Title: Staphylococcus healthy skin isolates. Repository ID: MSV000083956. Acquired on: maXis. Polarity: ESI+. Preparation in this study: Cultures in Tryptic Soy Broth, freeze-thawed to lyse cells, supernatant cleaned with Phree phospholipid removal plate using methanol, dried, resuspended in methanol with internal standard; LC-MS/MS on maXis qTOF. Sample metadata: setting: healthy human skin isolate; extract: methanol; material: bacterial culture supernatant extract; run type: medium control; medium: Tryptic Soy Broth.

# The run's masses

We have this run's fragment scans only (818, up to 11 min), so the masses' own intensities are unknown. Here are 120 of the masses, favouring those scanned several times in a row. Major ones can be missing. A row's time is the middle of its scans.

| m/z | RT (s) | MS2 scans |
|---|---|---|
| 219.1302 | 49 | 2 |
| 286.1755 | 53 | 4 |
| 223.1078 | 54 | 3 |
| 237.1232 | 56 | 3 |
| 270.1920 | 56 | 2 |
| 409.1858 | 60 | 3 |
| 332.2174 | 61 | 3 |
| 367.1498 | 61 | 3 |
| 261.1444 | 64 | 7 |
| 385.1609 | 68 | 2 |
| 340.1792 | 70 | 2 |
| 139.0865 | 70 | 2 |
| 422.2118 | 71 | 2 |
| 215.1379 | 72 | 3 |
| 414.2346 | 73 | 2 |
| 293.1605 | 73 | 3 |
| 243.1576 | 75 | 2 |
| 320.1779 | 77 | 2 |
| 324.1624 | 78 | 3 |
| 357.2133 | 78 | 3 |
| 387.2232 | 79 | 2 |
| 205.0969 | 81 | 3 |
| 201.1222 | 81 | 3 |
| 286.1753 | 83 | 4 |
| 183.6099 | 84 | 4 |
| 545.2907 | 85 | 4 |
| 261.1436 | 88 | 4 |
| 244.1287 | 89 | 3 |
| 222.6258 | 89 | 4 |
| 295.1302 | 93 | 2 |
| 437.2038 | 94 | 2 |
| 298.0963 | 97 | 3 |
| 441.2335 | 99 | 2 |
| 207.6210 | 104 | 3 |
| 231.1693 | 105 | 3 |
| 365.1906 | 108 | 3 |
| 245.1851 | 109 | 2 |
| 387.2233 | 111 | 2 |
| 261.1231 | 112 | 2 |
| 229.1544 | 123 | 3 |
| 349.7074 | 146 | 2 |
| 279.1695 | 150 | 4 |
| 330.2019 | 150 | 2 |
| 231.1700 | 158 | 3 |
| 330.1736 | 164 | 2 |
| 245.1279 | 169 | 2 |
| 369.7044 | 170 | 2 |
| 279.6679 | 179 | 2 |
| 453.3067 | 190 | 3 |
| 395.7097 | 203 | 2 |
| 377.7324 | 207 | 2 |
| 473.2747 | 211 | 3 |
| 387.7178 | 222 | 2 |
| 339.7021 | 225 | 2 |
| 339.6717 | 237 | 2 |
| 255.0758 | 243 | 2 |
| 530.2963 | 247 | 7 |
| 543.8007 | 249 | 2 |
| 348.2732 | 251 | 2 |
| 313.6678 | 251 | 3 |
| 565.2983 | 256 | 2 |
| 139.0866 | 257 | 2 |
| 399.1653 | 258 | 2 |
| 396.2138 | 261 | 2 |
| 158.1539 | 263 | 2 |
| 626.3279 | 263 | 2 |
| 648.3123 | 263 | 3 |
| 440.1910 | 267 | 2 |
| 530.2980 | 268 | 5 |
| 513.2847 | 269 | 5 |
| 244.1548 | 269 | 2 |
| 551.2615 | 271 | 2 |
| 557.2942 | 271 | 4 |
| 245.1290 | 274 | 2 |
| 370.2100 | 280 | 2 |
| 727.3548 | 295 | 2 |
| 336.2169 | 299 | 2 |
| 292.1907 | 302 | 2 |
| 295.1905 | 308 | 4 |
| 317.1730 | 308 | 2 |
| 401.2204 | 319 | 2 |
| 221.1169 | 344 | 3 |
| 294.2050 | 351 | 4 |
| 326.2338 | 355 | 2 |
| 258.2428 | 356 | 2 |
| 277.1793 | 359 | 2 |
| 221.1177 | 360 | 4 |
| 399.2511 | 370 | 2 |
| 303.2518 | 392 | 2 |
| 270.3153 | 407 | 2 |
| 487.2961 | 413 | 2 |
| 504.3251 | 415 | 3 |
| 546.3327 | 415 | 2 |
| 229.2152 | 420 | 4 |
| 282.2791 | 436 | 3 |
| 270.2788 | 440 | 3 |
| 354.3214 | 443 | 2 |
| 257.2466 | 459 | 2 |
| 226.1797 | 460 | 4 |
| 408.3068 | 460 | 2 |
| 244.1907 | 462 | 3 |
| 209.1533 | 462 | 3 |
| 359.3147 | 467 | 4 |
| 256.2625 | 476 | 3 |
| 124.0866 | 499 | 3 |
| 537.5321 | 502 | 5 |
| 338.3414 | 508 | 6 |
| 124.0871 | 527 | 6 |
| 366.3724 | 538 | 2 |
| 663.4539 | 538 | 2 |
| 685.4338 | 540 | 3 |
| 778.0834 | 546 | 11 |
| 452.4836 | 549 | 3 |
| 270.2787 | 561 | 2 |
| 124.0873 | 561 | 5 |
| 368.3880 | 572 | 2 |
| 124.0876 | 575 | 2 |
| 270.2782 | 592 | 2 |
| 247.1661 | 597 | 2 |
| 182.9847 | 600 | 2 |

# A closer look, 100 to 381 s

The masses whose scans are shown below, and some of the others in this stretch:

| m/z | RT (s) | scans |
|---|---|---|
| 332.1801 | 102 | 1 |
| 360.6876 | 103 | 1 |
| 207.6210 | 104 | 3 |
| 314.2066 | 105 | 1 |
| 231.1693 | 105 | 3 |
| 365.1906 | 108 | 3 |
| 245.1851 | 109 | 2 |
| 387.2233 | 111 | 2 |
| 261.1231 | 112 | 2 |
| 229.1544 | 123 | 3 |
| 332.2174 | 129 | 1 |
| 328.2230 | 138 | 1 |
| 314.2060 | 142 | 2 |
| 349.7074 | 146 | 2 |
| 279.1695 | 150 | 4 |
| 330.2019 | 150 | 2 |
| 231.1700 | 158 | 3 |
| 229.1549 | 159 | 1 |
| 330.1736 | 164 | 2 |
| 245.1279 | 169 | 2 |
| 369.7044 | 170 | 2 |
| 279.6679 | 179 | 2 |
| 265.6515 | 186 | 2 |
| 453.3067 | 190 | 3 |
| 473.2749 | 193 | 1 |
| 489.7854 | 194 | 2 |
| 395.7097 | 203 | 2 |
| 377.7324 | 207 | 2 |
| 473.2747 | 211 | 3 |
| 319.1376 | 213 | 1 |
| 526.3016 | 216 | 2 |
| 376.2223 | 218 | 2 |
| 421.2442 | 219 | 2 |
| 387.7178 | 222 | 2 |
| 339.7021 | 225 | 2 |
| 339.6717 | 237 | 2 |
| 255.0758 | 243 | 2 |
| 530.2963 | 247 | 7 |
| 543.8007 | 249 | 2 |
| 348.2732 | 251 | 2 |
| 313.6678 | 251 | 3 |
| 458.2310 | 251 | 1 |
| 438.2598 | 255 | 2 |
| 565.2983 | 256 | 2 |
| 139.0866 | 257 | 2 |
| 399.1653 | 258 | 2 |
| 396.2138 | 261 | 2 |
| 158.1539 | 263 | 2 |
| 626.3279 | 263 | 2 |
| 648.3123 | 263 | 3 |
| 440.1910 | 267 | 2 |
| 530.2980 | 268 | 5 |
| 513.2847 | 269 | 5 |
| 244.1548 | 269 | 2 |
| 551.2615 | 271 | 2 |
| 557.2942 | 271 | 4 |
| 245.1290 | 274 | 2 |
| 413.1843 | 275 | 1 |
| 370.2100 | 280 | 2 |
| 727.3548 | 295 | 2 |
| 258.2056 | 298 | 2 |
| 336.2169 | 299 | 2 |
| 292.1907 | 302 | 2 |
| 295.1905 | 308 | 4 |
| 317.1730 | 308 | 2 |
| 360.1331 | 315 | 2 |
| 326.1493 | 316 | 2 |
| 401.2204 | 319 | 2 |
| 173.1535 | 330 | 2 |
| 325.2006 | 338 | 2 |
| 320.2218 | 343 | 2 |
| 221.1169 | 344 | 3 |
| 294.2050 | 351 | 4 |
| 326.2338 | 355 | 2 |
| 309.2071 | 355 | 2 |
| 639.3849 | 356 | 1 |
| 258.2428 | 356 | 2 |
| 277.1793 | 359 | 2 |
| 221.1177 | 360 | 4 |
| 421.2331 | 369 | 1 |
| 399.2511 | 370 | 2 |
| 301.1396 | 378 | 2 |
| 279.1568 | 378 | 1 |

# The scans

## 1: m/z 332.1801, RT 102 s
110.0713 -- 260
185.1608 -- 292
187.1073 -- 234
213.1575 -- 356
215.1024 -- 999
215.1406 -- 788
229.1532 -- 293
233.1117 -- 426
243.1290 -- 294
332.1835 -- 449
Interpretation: Tentative composition C14H26N3O6+. Estimated probability 0.53.
Annotated peaks: 110.0713: C5H8N3+; 187.1073: C8H15N2O3+; 213.1575: C11H21N2O2+; 215.1024: C9H15N2O4+; 215.1406: C10H19N2O3+; 229.1532: C11H21N2O3+; 233.1117: C9H17N2O5+ (loss of C5H9NO); 332.1835: C14H26N3O6+ (precursor)

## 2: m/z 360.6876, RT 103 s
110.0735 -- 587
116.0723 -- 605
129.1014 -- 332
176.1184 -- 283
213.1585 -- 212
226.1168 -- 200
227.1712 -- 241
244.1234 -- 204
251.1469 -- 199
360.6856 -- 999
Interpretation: Fragments with one fitting formula: 116.0723 C5H10NO2+.

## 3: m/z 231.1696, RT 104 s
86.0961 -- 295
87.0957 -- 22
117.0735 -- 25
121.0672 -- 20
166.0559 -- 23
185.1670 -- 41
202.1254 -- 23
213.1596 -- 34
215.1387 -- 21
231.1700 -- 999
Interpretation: Likely formula C11H22N2O3 ([M+H]+, ion C11H23N2O3+). Estimated probability 0.93. Likely class: Carboxylic acids and derivatives. A better scan would help confirm this.
Annotated peaks: 86.0961: C5H12N+; 213.1596: C11H21N2O2+ (loss of H2O); 215.1387: C10H19N2O3+ (loss of CH4); 231.1700: C11H23N2O3+ (precursor)

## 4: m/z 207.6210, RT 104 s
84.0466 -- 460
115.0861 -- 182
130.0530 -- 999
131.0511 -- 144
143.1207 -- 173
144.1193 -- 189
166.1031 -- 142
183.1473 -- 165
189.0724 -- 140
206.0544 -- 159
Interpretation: Not annotated.

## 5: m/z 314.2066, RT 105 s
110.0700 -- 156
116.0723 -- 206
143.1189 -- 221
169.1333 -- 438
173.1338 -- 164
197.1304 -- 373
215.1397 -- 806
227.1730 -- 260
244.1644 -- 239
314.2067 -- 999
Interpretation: Likely formula C15H27N3O4 ([M+H]+, ion C15H28N3O4+). A better scan would help confirm this. Estimated probability 0.92.
Annotated peaks: 110.0700: C5H8N3+; 116.0723: C5H10NO2+; 143.1189: C7H15N2O+; 169.1333: C9H17N2O+; 173.1338: C13H17+; 197.1304: C10H17N2O2+; 215.1397: C10H19N2O3+ (loss of C5H9NO); 227.1730: C12H23N2O2+ (loss of C3H5NO2); 244.1644: C11H22N3O3+ (loss of C4H6O); 314.2067: C15H28N3O4+ (precursor)
Ranked candidates for C15H27N3O4 [M+H]+: Pro-Val-Val, CC(C)C(NC(=O)C(NC(=O)C1CCCN1)C(C)C)C(=O)O, p=0.47; Val-Pro-Val, CC(C)C(N)C(=O)N1CCCC1C(=O)NC(C(=O)O)C(C)C, p=0.04; not listed, p=0.49

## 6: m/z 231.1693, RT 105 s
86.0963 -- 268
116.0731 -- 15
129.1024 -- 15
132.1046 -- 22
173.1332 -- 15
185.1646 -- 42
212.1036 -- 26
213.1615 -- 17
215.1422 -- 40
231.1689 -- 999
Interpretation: Likely formula C11H22N2O3 ([M+H]+, ion C11H23N2O3+). Estimated probability 0.92. Likely class: Carboxylic acids and derivatives.
Annotated peaks: 86.0963: C5H12N+; 129.1024: C6H13N2O+; 185.1646: C10H21N2O+ (loss of CH2O2); 213.1615: C11H21N2O2+ (loss of H2O); 231.1689: C11H23N2O3+ (precursor)

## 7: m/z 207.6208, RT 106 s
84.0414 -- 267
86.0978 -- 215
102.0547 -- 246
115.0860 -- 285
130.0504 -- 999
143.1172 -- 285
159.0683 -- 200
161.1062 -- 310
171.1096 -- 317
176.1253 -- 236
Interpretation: No confident match or formula.

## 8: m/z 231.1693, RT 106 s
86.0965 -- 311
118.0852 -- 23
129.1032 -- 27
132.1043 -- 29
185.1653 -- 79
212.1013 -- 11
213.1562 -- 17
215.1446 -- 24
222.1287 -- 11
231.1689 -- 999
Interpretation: Neutral losses: CH2O2 to 185.1653. Tentative formulas, best first: C11H23N2O3+ 0.83. If right, neutral C11H22N2O3, [M+H]+. Under C11H23N2O3+: assigned ions: 185.1653 C10H21N2O+, 129.1032 C6H13N2O+, 118.0852 C5H12NO2+, 86.0965 C5H12N+.

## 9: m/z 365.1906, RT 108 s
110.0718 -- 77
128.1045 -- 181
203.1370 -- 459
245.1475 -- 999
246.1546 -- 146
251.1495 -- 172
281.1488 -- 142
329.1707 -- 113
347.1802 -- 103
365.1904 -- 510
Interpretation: Neutral losses: H2O to 347.1802, 2 H2O to 329.1707, C6H10O5 to 203.1370.

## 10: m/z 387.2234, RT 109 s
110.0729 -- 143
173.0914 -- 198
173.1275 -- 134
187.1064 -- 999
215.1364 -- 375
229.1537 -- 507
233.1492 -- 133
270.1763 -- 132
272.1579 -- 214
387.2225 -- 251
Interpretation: Likely formula C17H30N4O6 ([M+H]+, ion C17H31N4O6+). Estimated probability 0.83.
Annotated peaks: 173.0914: C7H13N2O3+; 173.1275: C8H17N2O2+; 187.1064: C8H15N2O3+; 215.1364: C10H19N2O3+; 229.1537: C11H21N2O3+; 233.1492: C10H21N2O4+; 272.1579: C12H22N3O4+; 387.2225: C17H31N4O6+ (precursor)

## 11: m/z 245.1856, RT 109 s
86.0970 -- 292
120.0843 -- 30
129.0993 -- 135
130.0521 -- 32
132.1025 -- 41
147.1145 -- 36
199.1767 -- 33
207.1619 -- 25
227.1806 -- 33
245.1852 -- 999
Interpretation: Likely formula C12H24N2O3 ([M+H]+, ion C12H25N2O3+). Estimated probability 0.90. Likely class: Carboxylic acids and derivatives.
Annotated peaks: 86.0970: C5H12N+; 132.1025: C6H14NO2+; 147.1145: C6H15N2O2+ (loss of C6H10O); 245.1852: C12H25N2O3+ (precursor)
Ranked candidates for C12H24N2O3 [M+H]+: Leucylleucine, CC(C)CC(N)C(=O)NC(CC(C)C)C(=O)O, p=0.10; H-Leu-Ile-OH, CCC(C)C(NC(=O)C(N)CC(C)C)C(=O)O, p=0.06; not listed, p=0.84

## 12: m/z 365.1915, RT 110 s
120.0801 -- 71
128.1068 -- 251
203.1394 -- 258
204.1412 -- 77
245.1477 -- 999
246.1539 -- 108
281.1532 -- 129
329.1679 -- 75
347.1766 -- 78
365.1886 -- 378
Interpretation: Tentative composition C15H29N2O8+. The call may need more than this one scan. Estimated probability 0.56.
Annotated peaks: 120.0801: C8H10N+; 128.1068: C7H14NO+; 203.1394: C9H19N2O3+; 245.1477: C11H21N2O4+; 329.1679: C15H25N2O6+ (loss of 2 H2O); 347.1766: C15H27N2O7+ (loss of H2O); 365.1886: C15H29N2O8+ (precursor)

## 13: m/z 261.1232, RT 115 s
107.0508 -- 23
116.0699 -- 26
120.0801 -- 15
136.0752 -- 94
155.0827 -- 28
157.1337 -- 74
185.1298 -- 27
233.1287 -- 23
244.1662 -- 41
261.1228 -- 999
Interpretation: cyclo(tyrosyl-prolyl), O=C1NC(Cc2ccc(O)cc2)C(=O)N2CCCC12 or a close isomer (C14H16N2O3, [M+H]+). Estimated probability 0.90.
Annotated peaks: 107.0508: C7H7O+; 116.0699: C5H10NO2+; 120.0801: C8H10N+; 136.0752: C8H10NO+; 155.0827: C7H11N2O2+; 233.1287: C13H17N2O2+ (loss of CO); 261.1228: C14H17N2O3+ (precursor)
Ranked candidates for C14H16N2O3 [M+H]+: cyclo(tyrosyl-prolyl), O=C1NC(Cc2ccc(O)cc2)C(=O)N2CCCC12, p=0.46; O=C1NC2CCCN(C2=O)C1Cc1ccc(O)cc1, p=0.05; not listed, p=0.49

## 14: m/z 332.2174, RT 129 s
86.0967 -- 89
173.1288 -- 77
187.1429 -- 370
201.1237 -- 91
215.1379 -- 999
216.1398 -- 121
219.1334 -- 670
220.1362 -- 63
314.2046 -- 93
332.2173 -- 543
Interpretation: Likely formula C15H29N3O5 ([M+H]+, ion C15H30N3O5+). Estimated probability 0.98.
Annotated peaks: 86.0967: C5H12N+; 173.1288: C8H17N2O2+; 187.1429: C9H19N2O2+; 201.1237: C9H17N2O3+; 215.1379: C10H19N2O3+; 219.1334: C9H19N2O4+; 314.2046: C15H28N3O4+ (loss of H2O); 332.2173: C15H30N3O5+ (precursor)
Ranked candidates for C15H29N3O5 [M+H]+: Leu-Thr-Val, CC(C)CC(N)C(=O)NC(C(=O)NC(C(=O)O)C(C)C)C(C)O, p=0.18; Ile-Thr-Val, CCC(C)C(N)C(=O)NC(C(=O)NC(C(=O)O)C(C)C)C(C)O, p=0.09; not listed, p=0.73

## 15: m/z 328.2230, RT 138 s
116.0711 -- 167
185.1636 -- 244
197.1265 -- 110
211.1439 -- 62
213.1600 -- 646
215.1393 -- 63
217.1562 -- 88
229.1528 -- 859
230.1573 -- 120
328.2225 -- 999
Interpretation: Likely formula C16H29N3O4 ([M+H]+, ion C16H30N3O4+). Estimated probability 0.94. Likely class: Carboxylic acids and derivatives.
Annotated peaks: 116.0711: C5H10NO2+; 185.1636: C10H21N2O+; 197.1265: C10H17N2O2+; 211.1439: C11H19N2O2+; 213.1600: C11H21N2O2+; 215.1393: C10H19N2O3+; 229.1528: C11H21N2O3+ (loss of C5H9NO); 328.2225: C16H30N3O4+ (precursor)

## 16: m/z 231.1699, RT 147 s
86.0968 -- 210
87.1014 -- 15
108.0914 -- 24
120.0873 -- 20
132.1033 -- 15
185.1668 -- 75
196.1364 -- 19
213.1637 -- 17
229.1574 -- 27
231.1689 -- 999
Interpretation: Likely formula C11H22N2O3 ([M+H]+, ion C11H23N2O3+). Estimated probability 0.73. Likely class: Carboxylic acids and derivatives. A better scan would help confirm this.
Annotated peaks: 86.0968: C5H12N+; 132.1033: C6H14NO2+ (loss of C5H9NO); 231.1689: C11H23N2O3+ (precursor)

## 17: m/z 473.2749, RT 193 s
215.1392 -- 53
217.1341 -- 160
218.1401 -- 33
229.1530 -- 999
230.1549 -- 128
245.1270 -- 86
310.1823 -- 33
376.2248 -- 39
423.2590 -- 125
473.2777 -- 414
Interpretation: Likely formula C25H36N4O5 ([M+H]+, ion C25H37N4O5+). Estimated probability 0.96. Likely class: Polypeptides.
Annotated peaks: 215.1392: C10H19N2O3+; 217.1341: C13H17N2O+; 229.1530: C11H21N2O3+; 423.2590: C21H35N4O5+ (loss of C4H2); 473.2777: C25H37N4O5+ (precursor)
Ranked candidates for C25H36N4O5 [M+H]+: CCC(C)C(NC(=O)C1CCCN1C(=O)C(Cc1ccccc1)NC(=O)C1CCCN1)C(=O)O (in silico), p=0.19; CC(C)CC(NC(=O)C1CCCN1C(=O)C(Cc1ccccc1)NC(=O)C1CCCN1)C(=O)O (in silico), p=0.03; not listed, p=0.78

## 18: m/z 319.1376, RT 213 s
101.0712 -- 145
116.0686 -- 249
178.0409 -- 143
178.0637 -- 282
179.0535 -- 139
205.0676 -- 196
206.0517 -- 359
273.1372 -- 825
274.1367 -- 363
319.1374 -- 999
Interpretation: Fragments with one fitting formula: 116.0686 C5H10NO2+, 101.0712 C4H9N2O+.

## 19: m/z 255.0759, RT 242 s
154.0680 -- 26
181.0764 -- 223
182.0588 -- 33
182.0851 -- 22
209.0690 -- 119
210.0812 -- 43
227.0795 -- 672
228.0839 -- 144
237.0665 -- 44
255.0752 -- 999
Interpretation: Ion formula C14H11N2O3+; adduct and structure open. Estimated probability 1.00.
Annotated peaks: 181.0764: C12H9N2+ (loss of C2H2O3); 182.0588: C12H8NO+ (loss of C2H3NO2); 209.0690: C13H9N2O+ (loss of CH2O2); 227.0795: C13H11N2O2+ (loss of CO); 237.0665: C14H9N2O2+ (loss of H2O); 255.0752: C14H11N2O3+ (precursor)

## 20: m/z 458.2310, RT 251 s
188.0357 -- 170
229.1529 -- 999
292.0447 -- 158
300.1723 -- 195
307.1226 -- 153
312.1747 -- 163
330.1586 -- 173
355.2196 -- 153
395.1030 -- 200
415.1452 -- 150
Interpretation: Neutral losses: C6H10O4 to 312.1747.

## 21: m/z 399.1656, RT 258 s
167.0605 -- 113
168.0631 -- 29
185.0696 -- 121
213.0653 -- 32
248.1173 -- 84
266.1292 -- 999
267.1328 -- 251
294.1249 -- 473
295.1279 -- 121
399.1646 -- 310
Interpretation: Likely formula C20H22N4O5 ([M+H]+, ion C20H23N4O5+). Estimated probability 0.95.
Annotated peaks: 167.0605: C11H7N2+; 185.0696: C11H9N2O+; 248.1173: C16H14N3+; 266.1292: C16H16N3O+; 294.1249: C17H16N3O2+; 399.1646: C20H23N4O5+ (precursor)
Ranked candidates for C20H22N4O5 [M+H]+: CC(C)C(NC(=O)c1cc2c(cn1)[nH]c1ccccc12)C(=O)NC(CO)C(=O)O (in silico), p=0.22; not listed, p=0.78

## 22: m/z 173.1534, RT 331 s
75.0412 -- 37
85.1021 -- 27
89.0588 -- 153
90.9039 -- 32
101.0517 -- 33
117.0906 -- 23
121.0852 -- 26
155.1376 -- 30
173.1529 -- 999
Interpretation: Likely formula C10H20O2 ([M+H]+, ion C10H21O2+). Estimated probability 0.98.
Annotated peaks: 85.1021: C6H13+ (loss of C4H8O2); 117.0906: C6H13O2+ (loss of C4H8); 173.1529: C10H21O2+ (precursor)
Ranked candidates for C10H20O2 [M+H]+: Capric acid, CCCCCCCCCC(=O)O, p=0.47; not listed, p=0.53

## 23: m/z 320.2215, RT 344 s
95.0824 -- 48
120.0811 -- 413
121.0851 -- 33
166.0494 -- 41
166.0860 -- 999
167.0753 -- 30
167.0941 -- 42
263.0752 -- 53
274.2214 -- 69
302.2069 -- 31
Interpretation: Tentative: Phe-C10:0 (C19H29NO3, [M+H]+), CCCCCCCCCC(=O)NC(Cc1ccccc1)C(=O)O, or a close isomer.
Annotated peaks: 120.0811: C8H10N+; 166.0860: C9H12NO2+

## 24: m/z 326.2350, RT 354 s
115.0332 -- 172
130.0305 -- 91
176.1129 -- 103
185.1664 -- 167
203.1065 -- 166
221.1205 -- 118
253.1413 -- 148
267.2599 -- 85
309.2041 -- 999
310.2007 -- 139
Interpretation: Tentative composition C18H32NO4+. A better scan would help confirm this. Estimated probability 0.72.
Annotated peaks: 253.1413: C14H21O4+ (loss of C4H11N); 309.2041: C18H29O4+ (loss of NH3); 310.2007: C17H28NO4+ (loss of CH4)

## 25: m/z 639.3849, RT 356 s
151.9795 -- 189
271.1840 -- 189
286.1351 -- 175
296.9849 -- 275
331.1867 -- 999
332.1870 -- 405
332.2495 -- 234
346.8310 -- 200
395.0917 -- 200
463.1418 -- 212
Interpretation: Tentative composition C36H56NaO8+. A better scan would help confirm this. Some main peaks are unassigned, so the spectrum may be mixed.

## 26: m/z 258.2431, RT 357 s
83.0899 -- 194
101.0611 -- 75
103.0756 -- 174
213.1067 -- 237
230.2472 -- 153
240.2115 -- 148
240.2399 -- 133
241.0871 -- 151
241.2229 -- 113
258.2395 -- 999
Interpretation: Tentative composition C15H32NO2+.

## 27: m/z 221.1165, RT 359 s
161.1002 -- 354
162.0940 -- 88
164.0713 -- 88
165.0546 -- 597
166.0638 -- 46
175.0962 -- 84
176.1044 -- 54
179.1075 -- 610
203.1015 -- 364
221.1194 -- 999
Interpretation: Likely formula C13H16O3 ([M+H]+, ion C13H17O3+). A better scan would help confirm this. Estimated probability 0.81.
Annotated peaks: 165.0546: C9H9O3+ (loss of C4H8); 179.1075: C11H15O2+ (loss of C2H2O); 221.1194: C13H17O3+ (precursor)

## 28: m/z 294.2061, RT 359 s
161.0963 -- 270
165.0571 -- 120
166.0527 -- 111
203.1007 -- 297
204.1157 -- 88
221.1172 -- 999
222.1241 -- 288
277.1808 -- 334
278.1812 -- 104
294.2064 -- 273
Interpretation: Ion formula C17H28NO3+; adduct and structure open. Estimated probability 0.97.
Annotated peaks: 161.0963: C11H13O+; 221.1172: C13H17O3+ (loss of C4H11N); 277.1808: C17H25O3+ (loss of NH3); 294.2064: C17H28NO3+ (precursor)

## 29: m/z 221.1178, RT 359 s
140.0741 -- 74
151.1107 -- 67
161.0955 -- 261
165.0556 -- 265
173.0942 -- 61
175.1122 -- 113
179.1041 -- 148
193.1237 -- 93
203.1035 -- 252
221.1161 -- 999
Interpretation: Likely formula C13H16O3 ([M+H]+, ion C13H17O3+). Estimated probability 0.84.
Annotated peaks: 151.1107: C10H15O+ (loss of C3H2O2); 161.0955: C11H13O+ (loss of C2H4O2); 165.0556: C9H9O3+ (loss of C4H8); 173.0942: C12H13O+ (loss of CH4O2); 175.1122: C12H15O+ (loss of CH2O2); 193.1237: C12H17O2+ (loss of CO); 221.1161: C13H17O3+ (precursor)

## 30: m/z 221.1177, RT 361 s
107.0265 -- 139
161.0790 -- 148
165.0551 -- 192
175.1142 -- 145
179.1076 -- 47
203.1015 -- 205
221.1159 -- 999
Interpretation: Ion formula C13H17O3+; adduct and structure open. A better scan would help confirm this.

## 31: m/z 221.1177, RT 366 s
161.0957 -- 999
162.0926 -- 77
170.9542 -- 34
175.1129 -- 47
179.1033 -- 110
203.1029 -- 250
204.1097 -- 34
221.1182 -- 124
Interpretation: Tentative composition C13H17O3+. A better scan would help confirm this. Estimated probability 0.83.
Annotated peaks: 161.0957: C11H13O+ (loss of C2H4O2); 175.1129: C12H15O+ (loss of CH2O2); 221.1182: C13H17O3+ (precursor)

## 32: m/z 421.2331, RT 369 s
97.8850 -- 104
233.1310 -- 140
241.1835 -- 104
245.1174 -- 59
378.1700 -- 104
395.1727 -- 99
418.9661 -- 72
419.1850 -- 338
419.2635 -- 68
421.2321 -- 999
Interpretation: Tentative composition C18H39NaO7P+. A better scan would help confirm this.

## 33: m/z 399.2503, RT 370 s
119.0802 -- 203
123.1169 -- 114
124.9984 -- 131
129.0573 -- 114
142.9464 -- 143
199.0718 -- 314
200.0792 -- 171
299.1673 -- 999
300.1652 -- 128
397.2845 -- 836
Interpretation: Tentative composition C18H40O7P+. Some main peaks are unassigned, so the spectrum may be mixed.

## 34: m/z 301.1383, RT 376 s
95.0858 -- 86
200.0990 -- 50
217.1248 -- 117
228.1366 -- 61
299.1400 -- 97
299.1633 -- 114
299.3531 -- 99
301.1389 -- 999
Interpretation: Tentative composition C16H22NaO4+. A better scan would help confirm this.

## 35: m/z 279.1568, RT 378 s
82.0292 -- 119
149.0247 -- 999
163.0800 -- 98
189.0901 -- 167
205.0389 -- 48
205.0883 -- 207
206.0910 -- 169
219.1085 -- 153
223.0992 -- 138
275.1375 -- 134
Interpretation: [M+H]+ of C16H22O4; a weak lead is Dibutyl phthalate, CCCCOC(=O)c1ccccc1C(=O)OCCCC or something close to it. Estimated probability 0.66. Likely class: Benzene and substituted derivatives.
Annotated peaks: 149.0247: C8H5O3+; 189.0901: C12H13O2+ (loss of C4H10O2)
Ranked candidates for C16H22O4 [M+H]+: Dibutyl phthalate, CCCCOC(=O)c1ccccc1C(=O)OCCCC, p=0.47; Diisobutyl phthalate, CC(C)COC(=O)c1ccccc1C(=O)OCC(C)C, p=0.03; not listed, p=0.50

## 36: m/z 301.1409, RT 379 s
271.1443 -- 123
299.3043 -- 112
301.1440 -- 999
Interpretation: Comes out with scan 35, and together they fit one molecule, C16H22O4, as [M+H]+ there and [M+Na]+ here. That would make the ion C16H22NaO4+.

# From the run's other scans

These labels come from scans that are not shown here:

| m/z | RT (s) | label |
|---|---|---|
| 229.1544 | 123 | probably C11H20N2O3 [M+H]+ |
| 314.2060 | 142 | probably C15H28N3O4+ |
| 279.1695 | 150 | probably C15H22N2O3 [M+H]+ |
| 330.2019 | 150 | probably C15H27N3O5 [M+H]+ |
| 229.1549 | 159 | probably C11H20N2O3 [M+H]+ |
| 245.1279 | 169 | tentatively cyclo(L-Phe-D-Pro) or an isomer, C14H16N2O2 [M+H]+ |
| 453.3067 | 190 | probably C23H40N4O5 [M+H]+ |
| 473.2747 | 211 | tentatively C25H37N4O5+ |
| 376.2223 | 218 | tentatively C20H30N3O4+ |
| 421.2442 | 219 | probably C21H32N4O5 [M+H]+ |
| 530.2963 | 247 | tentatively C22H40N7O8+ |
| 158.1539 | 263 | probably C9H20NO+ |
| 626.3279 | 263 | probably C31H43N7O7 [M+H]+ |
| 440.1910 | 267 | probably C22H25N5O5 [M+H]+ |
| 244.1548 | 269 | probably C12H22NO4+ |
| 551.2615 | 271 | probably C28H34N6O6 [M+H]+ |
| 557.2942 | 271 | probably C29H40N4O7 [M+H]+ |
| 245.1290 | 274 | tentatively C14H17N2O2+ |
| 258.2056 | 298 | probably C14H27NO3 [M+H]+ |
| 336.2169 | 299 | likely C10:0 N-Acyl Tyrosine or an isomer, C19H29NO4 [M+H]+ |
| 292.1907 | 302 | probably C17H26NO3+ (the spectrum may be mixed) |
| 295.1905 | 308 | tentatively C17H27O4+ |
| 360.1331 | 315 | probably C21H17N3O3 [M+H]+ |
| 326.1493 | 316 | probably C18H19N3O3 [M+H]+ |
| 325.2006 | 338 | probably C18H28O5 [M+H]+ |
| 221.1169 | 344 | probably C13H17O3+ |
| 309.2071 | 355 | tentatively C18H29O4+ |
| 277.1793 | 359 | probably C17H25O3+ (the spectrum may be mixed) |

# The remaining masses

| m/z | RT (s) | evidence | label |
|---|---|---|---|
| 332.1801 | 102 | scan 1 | tentatively C14H26N3O6+ |
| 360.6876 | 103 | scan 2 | unknown |
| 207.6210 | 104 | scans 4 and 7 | unknown |
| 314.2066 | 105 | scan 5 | probably C15H27N3O4 [M+H]+ |
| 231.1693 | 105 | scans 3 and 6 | probably C11H22N2O3 [M+H]+ |
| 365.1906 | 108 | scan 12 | tentatively C15H29N2O8+ |
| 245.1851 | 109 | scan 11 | probably C12H24N2O3 [M+H]+ |
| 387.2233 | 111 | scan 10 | probably C17H30N4O6 [M+H]+ |
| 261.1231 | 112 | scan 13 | cyclo(tyrosyl-prolyl) or an isomer, C14H16N2O3 [M+H]+ |
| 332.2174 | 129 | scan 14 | probably C15H29N3O5 [M+H]+ |
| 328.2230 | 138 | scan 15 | probably C16H29N3O4 [M+H]+ |
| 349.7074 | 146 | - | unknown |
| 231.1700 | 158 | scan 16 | probably C11H22N2O3 [M+H]+ |
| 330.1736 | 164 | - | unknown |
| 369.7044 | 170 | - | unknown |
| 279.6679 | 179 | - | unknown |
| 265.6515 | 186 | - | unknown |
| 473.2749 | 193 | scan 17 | probably C25H36N4O5 [M+H]+ |
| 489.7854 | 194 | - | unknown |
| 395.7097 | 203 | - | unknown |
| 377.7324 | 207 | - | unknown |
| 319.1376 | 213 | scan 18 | unknown |
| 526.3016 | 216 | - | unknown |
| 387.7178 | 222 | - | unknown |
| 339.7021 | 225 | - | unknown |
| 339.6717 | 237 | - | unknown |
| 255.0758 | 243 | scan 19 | C14H11N2O3+ |
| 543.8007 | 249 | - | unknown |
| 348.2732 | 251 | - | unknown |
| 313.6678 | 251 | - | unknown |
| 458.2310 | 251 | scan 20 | unknown |
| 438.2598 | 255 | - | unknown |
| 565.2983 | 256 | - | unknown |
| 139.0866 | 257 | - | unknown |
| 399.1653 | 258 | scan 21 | probably C20H22N4O5 [M+H]+ |
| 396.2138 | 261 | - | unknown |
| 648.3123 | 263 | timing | probably [M+Na]+ of the molecule that gives 626.3279 (C31H43N7O7) |
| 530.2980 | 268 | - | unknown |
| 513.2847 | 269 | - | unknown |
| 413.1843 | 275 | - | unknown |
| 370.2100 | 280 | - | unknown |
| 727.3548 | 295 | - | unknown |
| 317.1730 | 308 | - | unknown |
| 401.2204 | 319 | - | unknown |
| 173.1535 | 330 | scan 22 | probably C10H20O2 [M+H]+ |
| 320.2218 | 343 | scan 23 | tentatively Phe-C10:0 or an isomer, C19H29NO3 [M+H]+ |
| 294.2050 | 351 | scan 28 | C17H28NO3+ |
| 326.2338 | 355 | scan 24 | tentatively C18H32NO4+ |
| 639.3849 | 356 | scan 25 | tentatively C36H56NaO8+ (the spectrum may be mixed) |
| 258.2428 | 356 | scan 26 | tentatively C15H32NO2+ |
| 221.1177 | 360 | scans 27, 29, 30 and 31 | probably C13H16O3 [M+H]+ |
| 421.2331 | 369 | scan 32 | tentatively C18H39NaO7P+ |
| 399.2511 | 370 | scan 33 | tentatively C18H40O7P+ (the spectrum may be mixed) |
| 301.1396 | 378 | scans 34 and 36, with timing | probably [M+Na]+ of the molecule that gives 279.1568 (tentatively Dibutyl phthalate or an isomer), usually a lab contaminant |
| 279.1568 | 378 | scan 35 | tentatively Dibutyl phthalate or an isomer, C16H22O4 [M+H]+, usually a lab contaminant |

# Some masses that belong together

- At 263 s, 2 masses probably come from one molecule, C31H43N7O7: 626.3279 [M+H]+ and 648.3123 [M+Na]+.
- At 378 s, 2 masses probably come from one molecule, tentatively Dibutyl phthalate or an isomer (C16H22O4), usually a lab contaminant: 279.1568 [M+H]+ and 301.1396 [M+Na]+.